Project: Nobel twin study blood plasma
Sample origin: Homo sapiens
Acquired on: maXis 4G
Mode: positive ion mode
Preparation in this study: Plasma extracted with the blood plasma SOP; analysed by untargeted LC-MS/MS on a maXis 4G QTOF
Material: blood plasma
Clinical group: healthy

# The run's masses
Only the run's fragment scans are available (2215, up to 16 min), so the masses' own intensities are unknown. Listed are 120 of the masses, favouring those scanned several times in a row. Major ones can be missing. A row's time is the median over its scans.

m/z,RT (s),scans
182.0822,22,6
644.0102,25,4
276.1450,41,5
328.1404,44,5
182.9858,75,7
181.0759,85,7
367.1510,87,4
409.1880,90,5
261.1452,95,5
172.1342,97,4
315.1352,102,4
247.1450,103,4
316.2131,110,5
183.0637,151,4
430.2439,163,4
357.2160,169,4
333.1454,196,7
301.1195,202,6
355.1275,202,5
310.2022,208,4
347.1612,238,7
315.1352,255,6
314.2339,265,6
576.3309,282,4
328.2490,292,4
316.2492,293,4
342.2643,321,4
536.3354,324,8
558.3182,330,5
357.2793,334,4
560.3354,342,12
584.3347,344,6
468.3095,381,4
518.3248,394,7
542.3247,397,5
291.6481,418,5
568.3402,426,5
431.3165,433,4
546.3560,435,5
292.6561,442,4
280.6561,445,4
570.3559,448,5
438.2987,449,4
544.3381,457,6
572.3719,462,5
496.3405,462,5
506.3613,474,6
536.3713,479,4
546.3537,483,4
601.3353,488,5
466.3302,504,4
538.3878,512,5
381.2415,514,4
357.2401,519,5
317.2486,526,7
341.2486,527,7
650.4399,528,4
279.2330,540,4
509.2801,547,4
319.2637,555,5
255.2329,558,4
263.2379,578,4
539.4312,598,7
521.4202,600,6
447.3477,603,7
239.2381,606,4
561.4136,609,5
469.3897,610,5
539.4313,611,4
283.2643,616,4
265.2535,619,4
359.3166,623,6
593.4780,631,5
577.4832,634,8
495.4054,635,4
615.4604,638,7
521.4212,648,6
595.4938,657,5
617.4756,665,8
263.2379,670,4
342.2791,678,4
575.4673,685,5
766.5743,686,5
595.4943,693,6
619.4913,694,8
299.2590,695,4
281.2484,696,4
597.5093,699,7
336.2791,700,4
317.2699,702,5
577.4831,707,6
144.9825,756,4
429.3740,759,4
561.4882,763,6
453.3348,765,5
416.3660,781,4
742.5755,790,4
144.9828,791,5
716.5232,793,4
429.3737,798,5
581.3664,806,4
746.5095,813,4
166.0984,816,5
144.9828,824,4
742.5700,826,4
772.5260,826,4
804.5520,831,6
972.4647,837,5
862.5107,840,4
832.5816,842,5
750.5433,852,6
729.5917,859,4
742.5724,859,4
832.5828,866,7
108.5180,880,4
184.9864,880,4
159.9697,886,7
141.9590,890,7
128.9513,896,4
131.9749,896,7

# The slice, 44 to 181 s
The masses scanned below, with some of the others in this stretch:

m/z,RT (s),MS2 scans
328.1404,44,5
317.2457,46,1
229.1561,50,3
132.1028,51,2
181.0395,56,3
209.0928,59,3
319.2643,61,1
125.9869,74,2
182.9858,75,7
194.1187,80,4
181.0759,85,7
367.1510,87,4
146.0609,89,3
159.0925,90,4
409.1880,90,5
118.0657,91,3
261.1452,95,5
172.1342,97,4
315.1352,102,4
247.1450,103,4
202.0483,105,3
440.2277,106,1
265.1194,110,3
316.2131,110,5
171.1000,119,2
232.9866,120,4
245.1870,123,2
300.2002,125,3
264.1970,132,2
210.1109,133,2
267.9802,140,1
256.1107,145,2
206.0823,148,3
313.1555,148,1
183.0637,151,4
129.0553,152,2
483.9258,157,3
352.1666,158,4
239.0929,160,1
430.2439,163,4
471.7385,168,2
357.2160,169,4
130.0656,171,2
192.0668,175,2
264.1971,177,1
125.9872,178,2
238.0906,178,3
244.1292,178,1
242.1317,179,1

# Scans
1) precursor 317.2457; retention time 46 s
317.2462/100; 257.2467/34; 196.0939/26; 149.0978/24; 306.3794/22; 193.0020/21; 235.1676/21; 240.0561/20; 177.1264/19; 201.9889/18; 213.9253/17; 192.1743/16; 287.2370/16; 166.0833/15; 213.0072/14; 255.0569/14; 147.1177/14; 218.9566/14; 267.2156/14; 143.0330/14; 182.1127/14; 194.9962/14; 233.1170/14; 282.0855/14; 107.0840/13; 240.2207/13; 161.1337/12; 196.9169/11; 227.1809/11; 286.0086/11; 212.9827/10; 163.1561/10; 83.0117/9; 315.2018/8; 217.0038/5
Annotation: Not annotated.

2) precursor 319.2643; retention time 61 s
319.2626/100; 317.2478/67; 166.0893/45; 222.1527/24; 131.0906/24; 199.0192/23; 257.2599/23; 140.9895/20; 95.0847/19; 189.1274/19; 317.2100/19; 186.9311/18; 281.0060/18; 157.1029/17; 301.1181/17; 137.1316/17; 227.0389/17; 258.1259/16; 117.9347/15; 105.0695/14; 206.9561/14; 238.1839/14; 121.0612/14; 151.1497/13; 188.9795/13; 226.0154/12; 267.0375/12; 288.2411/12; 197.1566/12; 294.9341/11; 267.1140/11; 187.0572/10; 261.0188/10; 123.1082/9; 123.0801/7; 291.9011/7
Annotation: Tentative composition C21H35O2+. Some main peaks are unassigned, so the spectrum may be mixed.

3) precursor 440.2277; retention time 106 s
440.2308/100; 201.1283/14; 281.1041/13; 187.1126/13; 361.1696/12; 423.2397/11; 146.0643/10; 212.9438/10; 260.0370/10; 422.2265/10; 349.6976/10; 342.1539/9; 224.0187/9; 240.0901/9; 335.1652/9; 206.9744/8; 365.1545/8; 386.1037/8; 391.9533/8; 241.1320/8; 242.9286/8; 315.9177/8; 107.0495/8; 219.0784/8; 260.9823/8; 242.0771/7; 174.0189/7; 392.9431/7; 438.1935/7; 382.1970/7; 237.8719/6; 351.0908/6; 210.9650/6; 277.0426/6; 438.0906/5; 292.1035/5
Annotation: Tentative composition C22H34NO8+. This scan alone may not settle the call.

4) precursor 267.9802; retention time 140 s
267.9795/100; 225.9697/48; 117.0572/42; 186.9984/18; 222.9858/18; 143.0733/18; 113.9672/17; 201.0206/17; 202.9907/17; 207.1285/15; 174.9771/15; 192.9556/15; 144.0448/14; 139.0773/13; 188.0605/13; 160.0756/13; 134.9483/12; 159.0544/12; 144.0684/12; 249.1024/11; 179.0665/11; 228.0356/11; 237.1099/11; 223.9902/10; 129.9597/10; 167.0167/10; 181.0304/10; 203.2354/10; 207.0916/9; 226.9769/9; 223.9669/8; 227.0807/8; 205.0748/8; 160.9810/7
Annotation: Losses from the precursor: C2H2O to 225.9697, CO2 to 223.9902.

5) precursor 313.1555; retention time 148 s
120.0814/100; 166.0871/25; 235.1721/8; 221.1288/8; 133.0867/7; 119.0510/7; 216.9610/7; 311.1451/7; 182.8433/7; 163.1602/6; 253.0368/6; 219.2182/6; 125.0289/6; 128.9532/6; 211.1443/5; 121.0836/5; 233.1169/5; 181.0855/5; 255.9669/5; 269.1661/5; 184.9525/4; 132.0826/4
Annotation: Tentatively Phe-Phe, NC(Cc1ccccc1)C(=O)NC(Cc1ccccc1)C(=O)O or a related isomer (C18H20N2O3, [M+H]+). Likely class: Carboxylic acids and derivatives.
Peaks:
- 120.0814 C8H10N+
- 166.0871 C9H12NO2+
- 181.0855 C10H13O3+
- 221.1288 C12H17N2O2+ (loss of C6H4O)
- 233.1169 C14H17O3+ (loss of C4H4N2)
- 269.1661 C17H21N2O+ (loss of CO2)
Possible structures for C18H20N2O3 [M+H]+ (probability):
- Phe-Phe, NC(Cc1ccccc1)C(=O)NC(Cc1ccccc1)C(=O)O, p=0.39
- not listed, p=0.61

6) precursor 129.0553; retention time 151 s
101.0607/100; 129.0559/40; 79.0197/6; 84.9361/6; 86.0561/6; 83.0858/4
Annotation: Ion formula C6H9O3+; adduct and structure open. This scan alone may not settle the call.
Peaks:
- 101.0607 C5H9O2+ (loss of CO)
- 129.0559 precursor
Possible structures for C6H8O3 [M+H]+ (probability):
- Furaneol, CC1=C(O)C(=O)C(C)O1, p=0.07
- 2,5-dioxabicyclo[4.1.0]heptane-7-carbaldehyde, O=CC1C2OCCOC12, p=0.03
- not listed, p=0.90

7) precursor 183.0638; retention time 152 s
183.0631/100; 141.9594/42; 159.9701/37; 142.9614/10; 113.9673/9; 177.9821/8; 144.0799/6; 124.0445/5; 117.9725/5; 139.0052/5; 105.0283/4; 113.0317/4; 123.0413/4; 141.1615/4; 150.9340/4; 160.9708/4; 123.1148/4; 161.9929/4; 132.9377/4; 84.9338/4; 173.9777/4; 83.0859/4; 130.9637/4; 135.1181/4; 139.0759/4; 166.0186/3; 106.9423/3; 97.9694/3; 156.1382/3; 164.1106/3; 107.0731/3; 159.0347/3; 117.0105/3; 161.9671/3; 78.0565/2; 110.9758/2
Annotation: Reads as inorganic or metal-containing ion. This scan alone may not settle the call.

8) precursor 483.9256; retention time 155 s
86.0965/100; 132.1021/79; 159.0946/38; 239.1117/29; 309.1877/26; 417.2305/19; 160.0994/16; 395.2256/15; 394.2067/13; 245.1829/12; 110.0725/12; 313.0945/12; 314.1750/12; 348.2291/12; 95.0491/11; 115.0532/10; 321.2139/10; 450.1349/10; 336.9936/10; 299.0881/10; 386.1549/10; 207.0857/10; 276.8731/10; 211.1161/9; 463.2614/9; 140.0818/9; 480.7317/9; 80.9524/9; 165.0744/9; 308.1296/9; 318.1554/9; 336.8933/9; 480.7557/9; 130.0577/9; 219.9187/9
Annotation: Fragments with one fitting formula: 140.0818 C6H10N3O+, 86.0965 C5H12N+.

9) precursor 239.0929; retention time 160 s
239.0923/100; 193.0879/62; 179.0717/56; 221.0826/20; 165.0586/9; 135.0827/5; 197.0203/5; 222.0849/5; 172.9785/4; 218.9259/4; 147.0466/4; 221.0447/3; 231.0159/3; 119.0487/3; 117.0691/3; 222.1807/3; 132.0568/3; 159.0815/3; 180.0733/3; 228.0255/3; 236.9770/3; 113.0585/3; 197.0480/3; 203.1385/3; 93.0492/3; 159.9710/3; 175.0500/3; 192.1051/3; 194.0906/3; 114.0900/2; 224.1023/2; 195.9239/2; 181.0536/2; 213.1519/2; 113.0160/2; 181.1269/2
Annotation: C12H15O5+; most likely C12H14O5 as [M+H]+. No structure assigned. This scan alone may not settle the call.
Peaks:
- 119.0487 C8H7O+
- 159.0815 C11H11O+ (loss of CH4O4)
- 179.0717 C10H11O3+ (loss of C2H4O2)
- 221.0826 C12H13O4+ (loss of H2O)
- 239.0923 precursor
Possible structures for C12H14O5 [M+H]+ (probability):
- 3-carboxy-4-methyl-5-propylene-2-furanpropanoic acid, CC=Cc1oc(CCC(=O)O)c(C(=O)O)c1C, p=0.32
- 3,4-dimethyl-5-carboxyethyl-2-furanacrylic acid, Cc1c(C=CC(=O)O)oc(CCC(=O)O)c1C, p=0.13
- CC1=CC(=O)C(CC(=O)O)(CC(=O)O)C(C)=C1, p=0.03
- CC1=CC=C(C)C(CC(=O)O)(CC(=O)O)C1=O, p=0.03
- not listed, p=0.49

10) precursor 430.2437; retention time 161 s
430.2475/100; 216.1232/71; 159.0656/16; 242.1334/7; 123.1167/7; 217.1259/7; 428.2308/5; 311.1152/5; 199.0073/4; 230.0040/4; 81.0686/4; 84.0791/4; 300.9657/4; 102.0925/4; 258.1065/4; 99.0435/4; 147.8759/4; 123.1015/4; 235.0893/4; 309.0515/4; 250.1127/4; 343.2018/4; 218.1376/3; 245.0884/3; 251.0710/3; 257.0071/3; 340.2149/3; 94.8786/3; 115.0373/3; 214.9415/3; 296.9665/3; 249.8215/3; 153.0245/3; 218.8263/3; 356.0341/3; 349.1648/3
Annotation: Likely COC(=O)CCC(=O)OCCN1C(C)(C)CC(OC(=O)CCC(=O)OC)CC1(C)C (C21H35NO8, [M+H]+). This scan alone may not settle the call.
Peaks:
- 99.0435 C5H7O2+
- 102.0925 C5H12NO+
- 123.1167 C9H15+
- 159.0656 C7H11O4+
- 216.1232 C10H18NO4+
- 340.2149 C18H30NO5+ (loss of C3H6O3)
- 430.2475 precursor
Possible structures for C21H35NO8 [M+H]+ (probability):
- COC(=O)CCC(=O)OCCN1C(C)(C)CC(OC(=O)CCC(=O)OC)CC1(C)C, p=0.73
- not listed, p=0.27

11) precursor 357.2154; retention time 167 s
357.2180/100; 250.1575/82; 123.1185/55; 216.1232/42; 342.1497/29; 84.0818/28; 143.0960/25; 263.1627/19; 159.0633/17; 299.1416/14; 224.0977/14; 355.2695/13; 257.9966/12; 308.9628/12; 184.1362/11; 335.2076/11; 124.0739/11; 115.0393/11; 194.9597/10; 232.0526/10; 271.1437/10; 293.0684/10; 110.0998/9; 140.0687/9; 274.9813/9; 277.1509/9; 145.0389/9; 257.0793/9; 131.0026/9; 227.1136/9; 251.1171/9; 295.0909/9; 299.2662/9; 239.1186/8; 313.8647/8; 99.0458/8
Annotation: Fragments with one fitting formula: 115.0393 C5H7O3+, 84.0818 C5H10N+.

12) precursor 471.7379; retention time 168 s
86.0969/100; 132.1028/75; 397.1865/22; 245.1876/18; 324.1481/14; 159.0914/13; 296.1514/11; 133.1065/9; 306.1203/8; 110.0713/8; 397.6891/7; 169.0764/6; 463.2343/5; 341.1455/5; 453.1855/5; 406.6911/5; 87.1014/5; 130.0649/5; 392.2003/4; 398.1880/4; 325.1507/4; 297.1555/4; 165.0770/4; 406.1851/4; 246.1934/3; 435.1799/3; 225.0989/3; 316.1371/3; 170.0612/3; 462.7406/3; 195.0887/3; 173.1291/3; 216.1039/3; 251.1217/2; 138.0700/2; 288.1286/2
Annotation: Fragments with one fitting formula: 132.1028 C6H14NO2+, 110.0713 C5H8N3+, 86.0969 C5H12N+.

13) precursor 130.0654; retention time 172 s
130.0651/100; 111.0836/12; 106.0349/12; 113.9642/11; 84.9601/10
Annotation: Tentative composition C9H8N+.

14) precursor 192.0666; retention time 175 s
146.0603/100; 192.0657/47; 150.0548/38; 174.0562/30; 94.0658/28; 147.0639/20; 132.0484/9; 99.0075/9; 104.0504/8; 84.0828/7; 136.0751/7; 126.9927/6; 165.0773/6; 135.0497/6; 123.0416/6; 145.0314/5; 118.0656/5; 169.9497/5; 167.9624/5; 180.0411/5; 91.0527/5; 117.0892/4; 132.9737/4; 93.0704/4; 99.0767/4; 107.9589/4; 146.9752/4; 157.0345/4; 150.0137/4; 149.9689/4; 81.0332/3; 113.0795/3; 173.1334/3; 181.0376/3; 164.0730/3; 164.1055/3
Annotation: C10H10NO3+; most likely C10H9NO3 as [M+H]+. No structure assigned.
Peaks:
- 93.0704 C7H9+ (loss of C3HNO3)
- 94.0658 C6H8N+ (loss of C4H2O3)
- 99.0075 C4H3O3+ (loss of C6H7N)
- 104.0504 C7H6N+ (loss of C3H4O3)
- 118.0656 C8H8N+ (loss of C2H2O3)
- 136.0751 C8H10NO+ (loss of C2O2)
- 146.0603 C9H8NO+ (loss of CH2O2)
- 150.0548 C8H8NO2+ (loss of C2H2O)
- 174.0562 C10H8NO2+ (loss of H2O)
- 192.0657 precursor

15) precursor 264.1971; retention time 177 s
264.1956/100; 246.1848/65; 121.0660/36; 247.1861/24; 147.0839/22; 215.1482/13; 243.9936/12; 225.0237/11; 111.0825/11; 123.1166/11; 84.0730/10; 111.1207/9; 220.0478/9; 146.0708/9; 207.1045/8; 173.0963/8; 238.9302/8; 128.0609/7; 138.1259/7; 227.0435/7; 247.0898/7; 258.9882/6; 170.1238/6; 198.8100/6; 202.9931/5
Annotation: C16H26NO2+; most likely C16H25NO2 as [M+H]+. No structure assigned.

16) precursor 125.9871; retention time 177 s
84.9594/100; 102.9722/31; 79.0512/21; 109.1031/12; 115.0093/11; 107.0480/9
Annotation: Likely calcium adduct ion: CaC3H4NO2+. This scan alone may not settle the call.

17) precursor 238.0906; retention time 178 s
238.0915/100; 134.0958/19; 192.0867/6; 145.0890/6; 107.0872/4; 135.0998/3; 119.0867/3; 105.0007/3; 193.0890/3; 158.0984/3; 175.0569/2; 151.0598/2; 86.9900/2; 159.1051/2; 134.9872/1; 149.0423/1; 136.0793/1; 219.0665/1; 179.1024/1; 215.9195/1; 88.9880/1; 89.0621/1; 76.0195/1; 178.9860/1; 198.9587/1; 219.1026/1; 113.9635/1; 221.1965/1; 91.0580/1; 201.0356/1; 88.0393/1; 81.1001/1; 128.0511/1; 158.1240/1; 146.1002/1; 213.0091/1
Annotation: C12H16NO2S+; most likely C12H15NO2S as [M+H]+. No structure assigned. This scan alone may not settle the call.
Peaks:
- 86.9900 C3H3OS+
- 91.0580 C4H11S+
- 105.0007 C3H5O2S+
- 119.0867 C9H11+
- 134.0958 C9H12N+
- 145.0890 C10H11N+•
- 149.0423 C9H9S+ (loss of C3H7NO2)
- 238.0915 precursor
Possible structures for C12H15NO2S [M+H]+ (probability):
- 2-(4-ethylphenyl)-1,3-thiazolidine-4-carboxylic acid, CCc1ccc(C2NC(C(=O)O)CS2)cc1, p=0.22
- 2-(1-phenylethyl)-1,3-thiazolidine-4-carboxylic acid, CC(c1ccccc1)C1NC(C(=O)O)CS1, p=0.03
- not listed, p=0.75

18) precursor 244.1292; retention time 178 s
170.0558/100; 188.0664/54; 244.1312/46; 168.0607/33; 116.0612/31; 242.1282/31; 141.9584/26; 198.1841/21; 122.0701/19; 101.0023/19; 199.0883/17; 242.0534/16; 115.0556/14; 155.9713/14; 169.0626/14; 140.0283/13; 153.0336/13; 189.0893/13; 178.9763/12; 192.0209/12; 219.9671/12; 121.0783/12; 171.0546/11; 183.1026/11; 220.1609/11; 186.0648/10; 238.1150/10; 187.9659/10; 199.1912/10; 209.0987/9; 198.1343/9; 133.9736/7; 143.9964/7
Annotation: Losses from the precursor: C4H8 to 188.0664. Fragments with one fitting formula: 170.0558 C6H8N3O3+.

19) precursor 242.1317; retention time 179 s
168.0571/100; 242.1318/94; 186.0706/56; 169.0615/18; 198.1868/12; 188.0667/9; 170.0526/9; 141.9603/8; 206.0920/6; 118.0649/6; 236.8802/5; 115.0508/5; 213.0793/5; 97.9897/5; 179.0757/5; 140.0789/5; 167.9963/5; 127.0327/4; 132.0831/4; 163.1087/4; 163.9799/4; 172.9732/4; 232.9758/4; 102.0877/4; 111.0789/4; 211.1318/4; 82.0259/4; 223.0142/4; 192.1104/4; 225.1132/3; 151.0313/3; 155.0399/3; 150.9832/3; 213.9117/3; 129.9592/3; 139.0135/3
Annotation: [M+H]+ of C13H20ClNO; best candidate, uncertain: threo-Dihydrobupropion, CC(NC(C)(C)C)C(O)c1cccc(Cl)c1. This scan alone may not settle the call.
Peaks:
- 118.0649 C8H8N+
- 168.0571 C9H11ClN+ (loss of C4H10O)
- 242.1318 precursor
Possible structures for C13H20ClNO [M+H]+ (probability):
- threo-Dihydrobupropion, CC(NC(C)(C)C)C(O)c1cccc(Cl)c1, p=0.51
- not listed, p=0.49

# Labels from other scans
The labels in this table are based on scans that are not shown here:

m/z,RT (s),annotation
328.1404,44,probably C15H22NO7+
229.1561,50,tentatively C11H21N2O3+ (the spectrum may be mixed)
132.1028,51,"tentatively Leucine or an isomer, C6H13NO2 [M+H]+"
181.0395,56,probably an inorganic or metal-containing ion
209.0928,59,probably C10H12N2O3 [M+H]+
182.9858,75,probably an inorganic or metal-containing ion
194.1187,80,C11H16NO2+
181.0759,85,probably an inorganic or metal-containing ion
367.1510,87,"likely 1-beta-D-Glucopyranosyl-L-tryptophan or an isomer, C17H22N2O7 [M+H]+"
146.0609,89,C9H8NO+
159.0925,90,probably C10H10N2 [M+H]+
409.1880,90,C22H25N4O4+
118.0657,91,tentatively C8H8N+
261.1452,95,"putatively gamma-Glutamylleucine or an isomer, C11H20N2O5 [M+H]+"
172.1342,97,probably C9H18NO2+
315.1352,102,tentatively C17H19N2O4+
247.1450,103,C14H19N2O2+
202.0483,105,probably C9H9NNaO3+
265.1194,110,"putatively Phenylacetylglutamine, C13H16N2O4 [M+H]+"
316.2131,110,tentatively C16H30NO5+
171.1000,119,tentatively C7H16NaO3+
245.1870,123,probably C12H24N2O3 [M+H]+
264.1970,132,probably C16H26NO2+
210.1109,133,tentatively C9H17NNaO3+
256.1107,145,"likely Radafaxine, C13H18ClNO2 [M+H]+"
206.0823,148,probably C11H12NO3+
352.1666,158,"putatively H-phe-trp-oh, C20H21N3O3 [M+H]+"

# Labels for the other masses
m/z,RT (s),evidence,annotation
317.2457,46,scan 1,unknown
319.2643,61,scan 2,tentatively C21H35O2+ (the spectrum may be mixed)
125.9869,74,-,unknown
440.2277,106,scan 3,tentatively C22H34NO8+
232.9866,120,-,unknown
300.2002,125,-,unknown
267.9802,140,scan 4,unknown
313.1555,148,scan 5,"tentatively Phe-Phe or an isomer, C18H20N2O3 [M+H]+"
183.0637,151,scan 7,probably an inorganic or metal-containing ion
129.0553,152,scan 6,probably C6H9O3+
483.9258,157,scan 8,unknown
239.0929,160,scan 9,probably C12H14O5 [M+H]+
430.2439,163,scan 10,"likely COC(=O)CCC(=O)OCCN1C(C)(C)CC(OC(=O)CCC(=O)OC)CC1(C)C, C21H35NO8 [M+H]+, usually a lab contaminant"
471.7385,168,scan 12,unknown
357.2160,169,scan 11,unknown
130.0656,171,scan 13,tentatively C9H8N+
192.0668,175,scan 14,probably C10H9NO3 [M+H]+
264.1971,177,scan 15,probably C16H25NO2 [M+H]+
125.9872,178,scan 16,probably a calcium adduct ion
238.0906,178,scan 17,probably C12H15NO2S [M+H]+
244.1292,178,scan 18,unknown
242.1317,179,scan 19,"tentatively threo-Dihydrobupropion, C13H20ClNO [M+H]+"